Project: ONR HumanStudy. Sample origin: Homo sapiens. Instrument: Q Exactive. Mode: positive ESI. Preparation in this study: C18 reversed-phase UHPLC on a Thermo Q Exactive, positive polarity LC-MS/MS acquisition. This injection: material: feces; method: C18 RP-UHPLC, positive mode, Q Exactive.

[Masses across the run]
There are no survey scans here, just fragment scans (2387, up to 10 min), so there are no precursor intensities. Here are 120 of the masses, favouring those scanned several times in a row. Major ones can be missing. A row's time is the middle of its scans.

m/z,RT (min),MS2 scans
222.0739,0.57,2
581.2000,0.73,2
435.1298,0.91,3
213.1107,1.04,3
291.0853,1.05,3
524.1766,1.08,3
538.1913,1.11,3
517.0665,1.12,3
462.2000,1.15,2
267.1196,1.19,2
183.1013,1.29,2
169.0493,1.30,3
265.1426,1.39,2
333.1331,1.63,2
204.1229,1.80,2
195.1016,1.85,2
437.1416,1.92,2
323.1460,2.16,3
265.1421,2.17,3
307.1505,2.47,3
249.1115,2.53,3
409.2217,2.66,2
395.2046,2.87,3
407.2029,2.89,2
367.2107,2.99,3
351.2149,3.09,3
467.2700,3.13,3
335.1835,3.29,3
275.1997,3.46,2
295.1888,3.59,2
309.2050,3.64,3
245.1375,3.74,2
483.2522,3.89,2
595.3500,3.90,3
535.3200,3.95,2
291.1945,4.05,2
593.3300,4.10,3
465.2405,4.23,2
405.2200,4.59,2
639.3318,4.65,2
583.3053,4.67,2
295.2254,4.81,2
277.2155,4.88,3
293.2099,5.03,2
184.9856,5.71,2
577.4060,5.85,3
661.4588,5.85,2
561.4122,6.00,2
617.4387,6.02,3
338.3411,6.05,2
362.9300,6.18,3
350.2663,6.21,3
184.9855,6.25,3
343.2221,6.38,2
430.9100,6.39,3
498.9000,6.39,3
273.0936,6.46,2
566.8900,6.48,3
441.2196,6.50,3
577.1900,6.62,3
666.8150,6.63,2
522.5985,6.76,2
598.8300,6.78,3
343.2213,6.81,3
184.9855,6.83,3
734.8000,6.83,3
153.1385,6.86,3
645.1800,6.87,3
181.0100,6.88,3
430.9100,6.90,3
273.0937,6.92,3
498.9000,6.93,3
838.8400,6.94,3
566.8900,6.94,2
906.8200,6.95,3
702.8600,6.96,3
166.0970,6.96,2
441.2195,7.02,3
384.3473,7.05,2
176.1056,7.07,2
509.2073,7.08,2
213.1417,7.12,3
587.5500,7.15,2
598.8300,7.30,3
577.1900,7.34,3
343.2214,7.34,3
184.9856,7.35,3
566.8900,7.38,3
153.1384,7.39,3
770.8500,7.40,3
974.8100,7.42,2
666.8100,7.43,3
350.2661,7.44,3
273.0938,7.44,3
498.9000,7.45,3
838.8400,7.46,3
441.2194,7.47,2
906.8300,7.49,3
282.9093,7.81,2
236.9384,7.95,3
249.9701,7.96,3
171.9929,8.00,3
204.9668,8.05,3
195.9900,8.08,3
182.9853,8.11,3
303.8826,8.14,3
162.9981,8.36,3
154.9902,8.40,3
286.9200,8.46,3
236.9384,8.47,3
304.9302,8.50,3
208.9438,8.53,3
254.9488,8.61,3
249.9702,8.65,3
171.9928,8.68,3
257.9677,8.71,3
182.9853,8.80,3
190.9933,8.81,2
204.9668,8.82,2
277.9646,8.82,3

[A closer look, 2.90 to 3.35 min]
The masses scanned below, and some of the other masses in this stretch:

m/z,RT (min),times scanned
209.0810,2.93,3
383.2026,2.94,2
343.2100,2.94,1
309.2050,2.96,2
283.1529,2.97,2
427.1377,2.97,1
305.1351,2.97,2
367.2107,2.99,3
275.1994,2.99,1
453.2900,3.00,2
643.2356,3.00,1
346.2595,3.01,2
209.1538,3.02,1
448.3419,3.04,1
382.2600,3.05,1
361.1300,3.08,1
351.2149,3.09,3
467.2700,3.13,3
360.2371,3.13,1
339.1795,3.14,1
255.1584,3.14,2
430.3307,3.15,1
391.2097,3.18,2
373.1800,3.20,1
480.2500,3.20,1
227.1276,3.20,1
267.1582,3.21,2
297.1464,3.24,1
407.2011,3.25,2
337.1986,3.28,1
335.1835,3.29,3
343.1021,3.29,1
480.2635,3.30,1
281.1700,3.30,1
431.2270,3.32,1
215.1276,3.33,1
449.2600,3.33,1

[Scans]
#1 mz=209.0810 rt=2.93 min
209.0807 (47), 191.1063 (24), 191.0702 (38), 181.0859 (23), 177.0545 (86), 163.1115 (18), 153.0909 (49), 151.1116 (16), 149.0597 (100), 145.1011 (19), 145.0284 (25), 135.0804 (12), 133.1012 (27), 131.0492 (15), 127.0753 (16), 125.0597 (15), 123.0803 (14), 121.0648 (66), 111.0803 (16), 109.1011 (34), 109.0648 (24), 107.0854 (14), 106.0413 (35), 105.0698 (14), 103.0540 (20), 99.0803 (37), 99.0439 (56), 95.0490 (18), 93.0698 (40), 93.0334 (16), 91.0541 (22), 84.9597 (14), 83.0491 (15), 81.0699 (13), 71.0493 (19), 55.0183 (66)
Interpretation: The ion is C11H13O4+. (p = 1.00).
Assigned peaks:
- 209.0807 precursor
- 191.0702 C11H11O3+ loss of H2O
- 181.0859 C10H13O3+ loss of CO
- 177.0545 C10H9O3+ loss of CH4O
- 153.0909 C9H13O2+ loss of C2O2
- 149.0597 C9H9O2+ loss of C2H4O2
- 145.0284 C9H5O2+
- 131.0492 C9H7O+ loss of C2H6O3
- 127.0753 C7H11O2+ loss of C4H2O2
- 125.0597 C7H9O2+ loss of C4H4O2
- 121.0648 C8H9O+ loss of C3H4O3
- 111.0803 C7H11O+ loss of C4H2O3
- 109.1011 C8H13+ loss of C3O4
- 109.0648 C7H9O+
- 107.0854 C8H11+
- 105.0698 C8H9+
- 103.0540 C8H7+
- 99.0439 C5H7O2+
- 95.0490 C6H7O+
- 93.0698 C7H9+
- 93.0334 C6H5O+
- 91.0541 C7H7+
- 83.0491 C5H7O+
- 81.0699 C6H9+
- 71.0493 C4H7O+
- 55.0183 C3H3O+

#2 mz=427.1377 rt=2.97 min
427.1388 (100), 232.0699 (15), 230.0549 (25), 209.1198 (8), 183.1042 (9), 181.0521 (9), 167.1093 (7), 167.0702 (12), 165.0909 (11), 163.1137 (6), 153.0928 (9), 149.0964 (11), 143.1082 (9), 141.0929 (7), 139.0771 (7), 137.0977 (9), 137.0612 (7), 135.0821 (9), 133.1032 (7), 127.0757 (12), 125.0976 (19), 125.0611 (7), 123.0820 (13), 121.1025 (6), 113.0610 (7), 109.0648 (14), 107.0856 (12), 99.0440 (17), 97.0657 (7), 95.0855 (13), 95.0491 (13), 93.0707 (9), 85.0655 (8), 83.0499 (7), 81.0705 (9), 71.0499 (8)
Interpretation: C21H24NaO8+; most likely C21H24O8 as [M+Na]+. No structure assigned. (p = 0.96).
Assigned peaks:
- 427.1388 precursor
- 167.0702 C9H11O3+
- 165.0909 C10H13O2+
- 127.0757 C7H11O2+
- 109.0648 C7H9O+
- 107.0856 C8H11+
- 99.0440 C5H7O2+
- 97.0657 C6H9O+
- 95.0855 C7H11+
- 95.0491 C6H7O+
- 93.0707 C7H9+
- 85.0655 C5H9O+
- 83.0499 C5H7O+
- 81.0705 C6H9+
- 71.0499 C4H7O+
Structure candidates for C21H24O8 [M+Na]+, most likely first:
- COC(=O)C=Cc1ccc(OC(CO)C(O)c2ccc(O)c(OC)c2)c(OC)c1, p=7%
- armaosigenin, COc1cc(C(O)C(CO)Oc2c(OC)cc(C=CC=O)cc2OC)ccc1O, p=5%
- not listed, p=88%

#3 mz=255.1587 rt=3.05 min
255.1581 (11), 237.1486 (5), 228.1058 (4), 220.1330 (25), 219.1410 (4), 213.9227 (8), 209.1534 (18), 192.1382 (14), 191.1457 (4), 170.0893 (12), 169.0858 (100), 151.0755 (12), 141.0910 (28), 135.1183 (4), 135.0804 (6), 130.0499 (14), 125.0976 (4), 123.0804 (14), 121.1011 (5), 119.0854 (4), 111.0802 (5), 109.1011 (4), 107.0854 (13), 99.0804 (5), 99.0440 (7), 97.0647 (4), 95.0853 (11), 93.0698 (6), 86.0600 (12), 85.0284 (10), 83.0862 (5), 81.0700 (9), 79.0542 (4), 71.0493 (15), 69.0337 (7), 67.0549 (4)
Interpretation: The ion is C14H23O4+. (p = 0.99).
Assigned peaks:
- 255.1581 precursor
- 237.1486 C14H21O3+ loss of H2O
- 209.1534 C13H21O2+ loss of CH2O2
- 169.0858 C9H13O3+ loss of C5H10O
- 151.0755 C9H11O2+
- 141.0910 C8H13O2+
- 119.0854 C9H11+
- 111.0802 C7H11O+
- 109.1011 C8H13+
- 107.0854 C8H11+
- 99.0804 C6H11O+
- 99.0440 C5H7O2+
- 97.0647 C6H9O+
- 95.0853 C7H11+
- 93.0698 C7H9+
- 85.0284 C4H5O2+
- 83.0862 C6H11+
- 81.0700 C6H9+
- 79.0542 C6H7+
- 71.0493 C4H7O+
- 69.0337 C4H5O+

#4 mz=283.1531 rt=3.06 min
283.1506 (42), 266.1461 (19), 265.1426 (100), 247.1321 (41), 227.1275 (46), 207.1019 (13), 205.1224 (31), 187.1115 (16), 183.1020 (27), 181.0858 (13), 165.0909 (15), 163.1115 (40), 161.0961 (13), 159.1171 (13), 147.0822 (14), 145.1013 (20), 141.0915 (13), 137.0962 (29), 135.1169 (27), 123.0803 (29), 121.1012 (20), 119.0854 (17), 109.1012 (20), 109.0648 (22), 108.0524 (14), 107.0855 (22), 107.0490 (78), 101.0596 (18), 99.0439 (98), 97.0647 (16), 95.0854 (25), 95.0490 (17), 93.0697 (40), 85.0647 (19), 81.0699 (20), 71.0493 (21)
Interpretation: The ion is C15H23O5+. (p = 1.00).
Assigned peaks:
- 283.1506 precursor
- 265.1426 C15H21O4+ loss of H2O
- 247.1321 C15H19O3+ loss of 2 H2O
- 227.1275 C12H19O4+ loss of C3H4O
- 207.1019 C12H15O3+ loss of C3H8O2
- 205.1224 C13H17O2+ loss of C2H6O3
- 187.1115 C13H15O+
- 183.1020 C10H15O3+
- 181.0858 C10H13O3+
- 165.0909 C10H13O2+
- 163.1115 C11H15O+
- 161.0961 C11H13O+
- 159.1171 C12H15+
- 145.1013 C11H13+
- 141.0915 C8H13O2+
- 137.0962 C9H13O+
- 135.1169 C10H15+
- 119.0854 C9H11+
- 109.1012 C8H13+
- 109.0648 C7H9O+
- 107.0855 C8H11+
- 107.0490 C7H7O+
- 101.0596 C5H9O2+
- 99.0439 C5H7O2+
- 97.0647 C6H9O+
- 95.0854 C7H11+
- 95.0490 C6H7O+
- 93.0697 C7H9+
- 85.0647 C5H9O+
- 81.0699 C6H9+
- 71.0493 C4H7O+

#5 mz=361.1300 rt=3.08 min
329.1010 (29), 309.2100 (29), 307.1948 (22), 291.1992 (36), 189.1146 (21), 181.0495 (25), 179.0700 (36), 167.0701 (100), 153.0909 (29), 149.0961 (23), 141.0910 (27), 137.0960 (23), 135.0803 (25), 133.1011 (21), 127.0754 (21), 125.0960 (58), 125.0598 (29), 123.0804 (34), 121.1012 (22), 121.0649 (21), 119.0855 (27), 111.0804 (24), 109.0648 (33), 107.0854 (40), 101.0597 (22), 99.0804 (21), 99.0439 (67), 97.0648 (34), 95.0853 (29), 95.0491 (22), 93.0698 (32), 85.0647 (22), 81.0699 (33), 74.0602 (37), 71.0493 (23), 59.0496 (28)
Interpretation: Best ion formula, uncertain: C19H21O7+. (p = 0.59).
Assigned peaks:
- 329.1010 C18H17O6+ loss of CH4O
- 181.0495 C9H9O4+
- 179.0700 C10H11O3+
- 167.0701 C9H11O3+
- 153.0909 C9H13O2+
- 141.0910 C8H13O2+
- 137.0960 C9H13O+
- 133.1011 C10H13+
- 127.0754 C7H11O2+
- 125.0598 C7H9O2+
- 121.0649 C8H9O+
- 119.0855 C9H11+
- 111.0804 C7H11O+
- 109.0648 C7H9O+
- 107.0854 C8H11+
- 101.0597 C5H9O2+
- 99.0804 C6H11O+
- 99.0439 C5H7O2+
- 97.0648 C6H9O+
- 95.0853 C7H11+
- 95.0491 C6H7O+
- 93.0698 C7H9+
- 85.0647 C5H9O+
- 81.0699 C6H9+
- 71.0493 C4H7O+
- 59.0496 C3H7O+

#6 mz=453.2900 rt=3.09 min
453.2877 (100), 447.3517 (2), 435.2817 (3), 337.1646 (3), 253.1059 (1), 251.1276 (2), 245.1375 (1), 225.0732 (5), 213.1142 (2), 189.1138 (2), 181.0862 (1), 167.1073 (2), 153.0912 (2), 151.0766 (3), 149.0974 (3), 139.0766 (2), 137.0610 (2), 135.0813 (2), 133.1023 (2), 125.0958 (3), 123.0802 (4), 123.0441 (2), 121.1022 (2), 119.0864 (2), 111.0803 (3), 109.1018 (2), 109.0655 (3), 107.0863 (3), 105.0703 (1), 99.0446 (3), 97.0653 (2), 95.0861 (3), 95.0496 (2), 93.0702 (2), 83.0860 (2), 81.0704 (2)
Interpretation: Precursor loses H2O to 435.2817. Small ions: 133.1023 C10H13+, 119.0864 C9H11+, 109.1018 C8H13+, 109.0655 C7H9O+, 107.0863 C8H11+, 105.0703 C8H9+, 95.0861 C7H11+, 93.0702 C7H9+, 83.0860 C6H11+, 81.0704 C6H9+. Ranked ion formulas (unconfirmed): C23H41N4O3S+, score 0.16.

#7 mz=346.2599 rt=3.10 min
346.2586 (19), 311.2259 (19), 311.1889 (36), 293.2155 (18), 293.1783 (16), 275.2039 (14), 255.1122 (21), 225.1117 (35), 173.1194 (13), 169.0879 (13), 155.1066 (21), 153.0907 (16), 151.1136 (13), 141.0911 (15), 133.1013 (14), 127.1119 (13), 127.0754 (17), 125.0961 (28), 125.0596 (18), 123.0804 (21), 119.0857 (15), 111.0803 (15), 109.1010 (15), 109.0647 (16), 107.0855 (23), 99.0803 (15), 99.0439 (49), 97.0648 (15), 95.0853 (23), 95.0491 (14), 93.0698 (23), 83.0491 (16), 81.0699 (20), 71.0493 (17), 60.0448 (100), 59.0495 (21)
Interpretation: Best ion formula, uncertain: C18H36NO5+. This scan alone may not settle the call. (p = 0.69).
Assigned peaks:
- 346.2586 precursor
- 155.1066 C9H15O2+
- 153.0907 C9H13O2+
- 141.0911 C8H13O2+
- 133.1013 C10H13+
- 127.1119 C8H15O+
- 127.0754 C7H11O2+
- 125.0596 C7H9O2+
- 119.0857 C9H11+
- 111.0803 C7H11O+
- 109.1010 C8H13+
- 109.0647 C7H9O+
- 107.0855 C8H11+
- 99.0803 C6H11O+
- 99.0439 C5H7O2+
- 97.0648 C6H9O+
- 95.0853 C7H11+
- 95.0491 C6H7O+
- 93.0698 C7H9+
- 83.0491 C5H7O+
- 81.0699 C6H9+
- 71.0493 C4H7O+
- 59.0495 C3H7O+

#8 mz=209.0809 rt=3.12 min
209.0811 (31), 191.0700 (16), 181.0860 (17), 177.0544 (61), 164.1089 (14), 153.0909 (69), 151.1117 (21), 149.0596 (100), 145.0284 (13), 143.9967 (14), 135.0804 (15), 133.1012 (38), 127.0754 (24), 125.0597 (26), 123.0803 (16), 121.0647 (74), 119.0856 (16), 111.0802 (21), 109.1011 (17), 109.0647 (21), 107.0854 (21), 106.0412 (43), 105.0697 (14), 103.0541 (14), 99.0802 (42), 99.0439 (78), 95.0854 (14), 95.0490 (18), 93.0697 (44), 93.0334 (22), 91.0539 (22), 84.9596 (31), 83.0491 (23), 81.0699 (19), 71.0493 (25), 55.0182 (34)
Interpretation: The ion is C11H13O4+. (p = 1.00).
Assigned peaks:
- 209.0811 precursor
- 191.0700 C11H11O3+ loss of H2O
- 181.0860 C10H13O3+ loss of CO
- 177.0544 C10H9O3+ loss of CH4O
- 153.0909 C9H13O2+ loss of C2O2
- 149.0596 C9H9O2+ loss of C2H4O2
- 145.0284 C9H5O2+
- 127.0754 C7H11O2+ loss of C4H2O2
- 125.0597 C7H9O2+ loss of C4H4O2
- 121.0647 C8H9O+ loss of C3H4O3
- 119.0856 C9H11+ loss of C2H2O4
- 111.0802 C7H11O+ loss of C4H2O3
- 109.1011 C8H13+ loss of C3O4
- 109.0647 C7H9O+
- 107.0854 C8H11+
- 105.0697 C8H9+
- 103.0541 C8H7+
- 99.0439 C5H7O2+
- 95.0854 C7H11+
- 95.0490 C6H7O+
- 93.0697 C7H9+
- 93.0334 C6H5O+
- 91.0539 C7H7+
- 83.0491 C5H7O+
- 81.0699 C6H9+
- 71.0493 C4H7O+
- 55.0182 C3H3O+

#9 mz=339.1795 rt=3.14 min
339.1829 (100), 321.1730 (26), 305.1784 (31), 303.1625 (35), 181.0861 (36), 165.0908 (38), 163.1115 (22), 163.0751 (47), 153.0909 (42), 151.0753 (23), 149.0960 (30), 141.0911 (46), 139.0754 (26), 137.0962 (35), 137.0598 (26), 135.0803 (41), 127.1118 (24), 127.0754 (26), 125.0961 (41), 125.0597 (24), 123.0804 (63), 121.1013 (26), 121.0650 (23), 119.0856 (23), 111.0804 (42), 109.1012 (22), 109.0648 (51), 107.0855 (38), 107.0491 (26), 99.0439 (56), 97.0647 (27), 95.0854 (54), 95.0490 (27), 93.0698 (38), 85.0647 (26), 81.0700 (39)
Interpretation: Best ion formula, uncertain: C18H27O6+. (p = 0.81).
Assigned peaks:
- 339.1829 precursor
- 181.0861 C10H13O3+
- 165.0908 C10H13O2+
- 163.1115 C11H15O+
- 163.0751 C10H11O2+
- 153.0909 C9H13O2+
- 151.0753 C9H11O2+
- 141.0911 C8H13O2+
- 139.0754 C8H11O2+
- 137.0962 C9H13O+
- 137.0598 C8H9O2+
- 127.1118 C8H15O+
- 127.0754 C7H11O2+
- 125.0597 C7H9O2+
- 121.0650 C8H9O+
- 119.0856 C9H11+
- 111.0804 C7H11O+
- 109.1012 C8H13+
- 109.0648 C7H9O+
- 107.0855 C8H11+
- 107.0491 C7H7O+
- 99.0439 C5H7O2+
- 97.0647 C6H9O+
- 95.0854 C7H11+
- 95.0490 C6H7O+
- 93.0698 C7H9+
- 85.0647 C5H9O+
- 81.0700 C6H9+

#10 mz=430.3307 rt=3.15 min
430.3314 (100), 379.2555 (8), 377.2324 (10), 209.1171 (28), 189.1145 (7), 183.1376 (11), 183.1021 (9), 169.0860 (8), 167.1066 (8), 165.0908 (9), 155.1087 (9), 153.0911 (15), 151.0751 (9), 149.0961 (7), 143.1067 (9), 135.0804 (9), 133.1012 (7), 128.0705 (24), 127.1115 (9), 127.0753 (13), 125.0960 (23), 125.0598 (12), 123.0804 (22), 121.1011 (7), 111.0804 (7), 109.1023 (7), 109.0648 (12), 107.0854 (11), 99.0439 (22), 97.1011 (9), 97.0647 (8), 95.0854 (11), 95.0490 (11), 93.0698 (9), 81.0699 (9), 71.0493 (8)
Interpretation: The ion is C27H44NO3+. (p = 0.94).
Assigned peaks:
- 430.3314 precursor
- 209.1171 C12H17O3+
- 183.1376 C11H19O2+
- 183.1021 C10H15O3+
- 169.0860 C9H13O3+
- 167.1066 C10H15O2+
- 165.0908 C10H13O2+
- 153.0911 C9H13O2+
- 151.0751 C9H11O2+
- 143.1067 C8H15O2+
- 133.1012 C10H13+
- 128.0705 C6H10NO2+
- 127.1115 C8H15O+
- 127.0753 C7H11O2+
- 125.0598 C7H9O2+
- 111.0804 C7H11O+
- 109.1023 C8H13+
- 109.0648 C7H9O+
- 107.0854 C8H11+
- 99.0439 C5H7O2+
- 97.1011 C7H13+
- 97.0647 C6H9O+
- 95.0854 C7H11+
- 95.0490 C6H7O+
- 93.0698 C7H9+
- 81.0699 C6H9+
- 71.0493 C4H7O+

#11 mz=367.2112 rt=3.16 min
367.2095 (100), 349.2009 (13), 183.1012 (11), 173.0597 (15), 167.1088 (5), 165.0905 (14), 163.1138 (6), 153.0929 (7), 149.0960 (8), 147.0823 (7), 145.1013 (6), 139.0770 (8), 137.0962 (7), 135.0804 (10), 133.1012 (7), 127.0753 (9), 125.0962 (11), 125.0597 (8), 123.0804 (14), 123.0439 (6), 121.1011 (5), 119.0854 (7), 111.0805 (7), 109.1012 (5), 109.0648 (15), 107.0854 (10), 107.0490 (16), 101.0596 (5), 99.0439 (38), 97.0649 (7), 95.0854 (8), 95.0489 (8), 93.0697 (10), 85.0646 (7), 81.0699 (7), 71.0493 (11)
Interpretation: Best ion formula, uncertain: C20H31O6+. This scan alone may not settle the call. (p = 0.89).
Assigned peaks:
- 367.2095 precursor
- 349.2009 C20H29O5+ loss of H2O
- 183.1012 C10H15O3+
- 173.0597 C11H9O2+
- 165.0905 C10H13O2+
- 145.1013 C11H13+
- 137.0962 C9H13O+
- 133.1012 C10H13+
- 127.0753 C7H11O2+
- 125.0597 C7H9O2+
- 123.0439 C7H7O2+
- 119.0854 C9H11+
- 111.0805 C7H11O+
- 109.1012 C8H13+
- 109.0648 C7H9O+
- 107.0854 C8H11+
- 107.0490 C7H7O+
- 101.0596 C5H9O2+
- 99.0439 C5H7O2+
- 97.0649 C6H9O+
- 95.0854 C7H11+
- 95.0489 C6H7O+
- 93.0697 C7H9+
- 85.0646 C5H9O+
- 81.0699 C6H9+
- 71.0493 C4H7O+

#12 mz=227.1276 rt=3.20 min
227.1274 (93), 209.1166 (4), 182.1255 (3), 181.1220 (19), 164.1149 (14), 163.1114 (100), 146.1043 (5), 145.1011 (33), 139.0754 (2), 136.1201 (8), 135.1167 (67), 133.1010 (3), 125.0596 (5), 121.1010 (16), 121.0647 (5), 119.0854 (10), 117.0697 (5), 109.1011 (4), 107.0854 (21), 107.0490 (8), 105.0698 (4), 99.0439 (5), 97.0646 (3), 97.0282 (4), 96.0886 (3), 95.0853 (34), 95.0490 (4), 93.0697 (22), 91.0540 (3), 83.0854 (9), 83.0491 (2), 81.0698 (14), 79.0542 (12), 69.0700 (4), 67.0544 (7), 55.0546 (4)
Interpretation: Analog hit: Dodecanedioic acid | O=C(O)CCCCCCCCCCC(=O)O | [M+H]+ | delta -4.0313 | -H4. 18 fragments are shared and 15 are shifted. So [M+H]+ of C12H18O4. The formula is firmer than the structure.
Assigned peaks:
- 227.1274 precursor
- 209.1166 C12H17O3+ loss of H2O
- 181.1220 C11H17O2+ loss of CH2O2
- 163.1114 C11H15O+ loss of CH2O2 + H2O
- 145.1011 C11H13+
- 135.1167 C10H15+ loss of C2H4O4
- 133.1010 C10H13+ loss of C2H6O4
- 125.0596 C7H9O2+
- 121.0647 C8H9O+
- 119.0854 C9H11+
- 117.0697 C9H9+
- 109.1011 C8H13+
- 107.0854 C8H11+
- 107.0490 C7H7O+
- 105.0698 C8H9+
- 97.0646 C6H9O+
- 97.0282 C5H5O2+
- 95.0853 C7H11+
- 95.0490 C6H7O+
- 93.0697 C7H9+
- 91.0540 C7H7+
- 83.0854 C6H11+
- 83.0491 C5H7O+
- 81.0698 C6H9+
- 79.0542 C6H7+
- 69.0700 C5H9+
- 67.0544 C5H7+
- 55.0546 C4H7+

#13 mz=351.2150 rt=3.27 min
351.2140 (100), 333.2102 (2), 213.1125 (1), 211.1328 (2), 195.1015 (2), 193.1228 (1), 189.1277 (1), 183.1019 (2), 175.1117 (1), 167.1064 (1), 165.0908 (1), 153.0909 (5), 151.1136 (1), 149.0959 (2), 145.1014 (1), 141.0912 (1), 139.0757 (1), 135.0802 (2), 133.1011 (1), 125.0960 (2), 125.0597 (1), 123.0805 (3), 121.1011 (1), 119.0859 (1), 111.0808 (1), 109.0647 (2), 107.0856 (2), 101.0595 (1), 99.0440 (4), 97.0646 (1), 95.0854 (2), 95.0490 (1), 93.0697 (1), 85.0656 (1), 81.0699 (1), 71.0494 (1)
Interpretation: C20H31O5+; most likely C20H30O5 as [M+H]+. No structure assigned. (p = 0.74).
Assigned peaks:
- 351.2140 precursor
- 213.1125 C11H17O4+
- 211.1328 C12H19O3+
- 195.1015 C11H15O3+
- 193.1228 C12H17O2+
- 189.1277 C13H17O+
- 183.1019 C10H15O3+
- 175.1117 C12H15O+
- 167.1064 C10H15O2+
- 165.0908 C10H13O2+
- 153.0909 C9H13O2+
- 145.1014 C11H13+
- 141.0912 C8H13O2+
- 139.0757 C8H11O2+
- 133.1011 C10H13+
- 125.0597 C7H9O2+
- 119.0859 C9H11+
- 111.0808 C7H11O+
- 109.0647 C7H9O+
- 107.0856 C8H11+
- 101.0595 C5H9O2+
- 99.0440 C5H7O2+
- 97.0646 C6H9O+
- 95.0854 C7H11+
- 95.0490 C6H7O+
- 93.0697 C7H9+
- 85.0656 C5H9O+
- 81.0699 C6H9+
- 71.0494 C4H7O+

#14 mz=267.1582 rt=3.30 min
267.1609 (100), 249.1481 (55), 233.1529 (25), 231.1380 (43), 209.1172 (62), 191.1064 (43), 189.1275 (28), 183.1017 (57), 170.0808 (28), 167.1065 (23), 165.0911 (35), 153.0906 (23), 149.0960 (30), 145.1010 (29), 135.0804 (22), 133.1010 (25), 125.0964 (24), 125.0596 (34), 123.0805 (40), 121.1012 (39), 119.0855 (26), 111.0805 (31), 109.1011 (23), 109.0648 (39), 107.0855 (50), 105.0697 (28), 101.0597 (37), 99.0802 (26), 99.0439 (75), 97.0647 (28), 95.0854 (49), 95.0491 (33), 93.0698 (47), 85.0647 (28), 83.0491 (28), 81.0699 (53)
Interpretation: The ion is C15H23O4+. (p = 1.00).
Assigned peaks:
- 267.1609 precursor
- 249.1481 C15H21O3+ loss of H2O
- 231.1380 C15H19O2+ loss of 2 H2O
- 209.1172 C12H17O3+ loss of C3H6O
- 191.1064 C12H15O2+ loss of C3H8O2
- 189.1275 C13H17O+ loss of C2H6O3
- 183.1017 C10H15O3+ loss of C5H8O
- 167.1065 C10H15O2+
- 165.0911 C10H13O2+
- 153.0906 C9H13O2+
- 145.1010 C11H13+
- 133.1010 C10H13+
- 125.0596 C7H9O2+
- 119.0855 C9H11+
- 111.0805 C7H11O+
- 109.1011 C8H13+
- 109.0648 C7H9O+
- 107.0855 C8H11+
- 105.0697 C8H9+
- 101.0597 C5H9O2+
- 99.0802 C6H11O+
- 99.0439 C5H7O2+
- 97.0647 C6H9O+
- 95.0854 C7H11+
- 95.0491 C6H7O+
- 93.0698 C7H9+
- 85.0647 C5H9O+
- 83.0491 C5H7O+
- 81.0699 C6H9+
Structure candidates, most likely first:
- CC1=COC2OC3(C)CCC4C(C)CCC1C24OO3 as [M+H]+, p=6%
- Dihydroartemisinin, CC1CCC2C(C)C(O)OC3OC4(C)CCC1C32OO4 as [M+H-H2O]+, p=5%
- not listed, p=89%

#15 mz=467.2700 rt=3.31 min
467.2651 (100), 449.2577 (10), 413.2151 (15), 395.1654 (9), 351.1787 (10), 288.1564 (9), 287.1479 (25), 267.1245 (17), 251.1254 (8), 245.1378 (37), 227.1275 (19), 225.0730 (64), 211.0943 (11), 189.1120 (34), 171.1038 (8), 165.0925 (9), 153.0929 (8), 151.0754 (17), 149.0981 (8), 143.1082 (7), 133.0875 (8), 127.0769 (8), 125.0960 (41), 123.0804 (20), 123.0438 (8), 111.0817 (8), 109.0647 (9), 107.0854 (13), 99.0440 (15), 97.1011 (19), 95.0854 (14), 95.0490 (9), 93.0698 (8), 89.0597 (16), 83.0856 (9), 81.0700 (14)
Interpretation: Precursor loses H2O to 449.2577. Small ions: 111.0817 C7H11O+, 107.0854 C8H11+, 97.1011 C7H13+, 95.0854 C7H11+, 93.0698 C7H9+, 89.0597 C4H9O2+, 83.0856 C6H11+, 81.0700 C6H9+. Commonly read as 89.0597 (polyethylene glycol unit), though other structures fit.

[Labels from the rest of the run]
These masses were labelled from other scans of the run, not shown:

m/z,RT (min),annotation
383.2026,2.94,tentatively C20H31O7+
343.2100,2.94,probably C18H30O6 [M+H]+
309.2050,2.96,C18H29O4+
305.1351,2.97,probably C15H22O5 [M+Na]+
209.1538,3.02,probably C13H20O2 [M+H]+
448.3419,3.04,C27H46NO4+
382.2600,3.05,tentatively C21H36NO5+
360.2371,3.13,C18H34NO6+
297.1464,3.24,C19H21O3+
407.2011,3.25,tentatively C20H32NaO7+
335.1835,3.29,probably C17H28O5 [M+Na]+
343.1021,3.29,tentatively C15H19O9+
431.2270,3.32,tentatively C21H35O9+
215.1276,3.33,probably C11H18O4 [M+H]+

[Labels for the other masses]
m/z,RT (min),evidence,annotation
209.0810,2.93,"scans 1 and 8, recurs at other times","C11H13O4+ (perhaps background, or a peak's tail)"
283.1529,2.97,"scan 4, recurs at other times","C15H23O5+ (perhaps background, or a peak's tail)"
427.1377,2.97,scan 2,probably C21H24O8 [M+Na]+
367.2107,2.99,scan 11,tentatively C20H31O6+
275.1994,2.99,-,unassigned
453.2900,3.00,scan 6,unassigned
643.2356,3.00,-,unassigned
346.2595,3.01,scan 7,tentatively C18H36NO5+
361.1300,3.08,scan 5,tentatively C19H21O7+
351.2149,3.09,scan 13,probably C20H30O5 [M+H]+
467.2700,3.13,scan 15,unassigned
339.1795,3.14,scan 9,tentatively C18H27O6+
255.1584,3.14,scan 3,C14H23O4+
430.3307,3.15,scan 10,C27H44NO3+
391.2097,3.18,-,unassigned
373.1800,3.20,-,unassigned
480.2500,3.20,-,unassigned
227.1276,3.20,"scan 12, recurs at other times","probably C12H18O4 [M+H]+ (perhaps background, or a peak's tail)"
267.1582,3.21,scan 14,C15H23O4+
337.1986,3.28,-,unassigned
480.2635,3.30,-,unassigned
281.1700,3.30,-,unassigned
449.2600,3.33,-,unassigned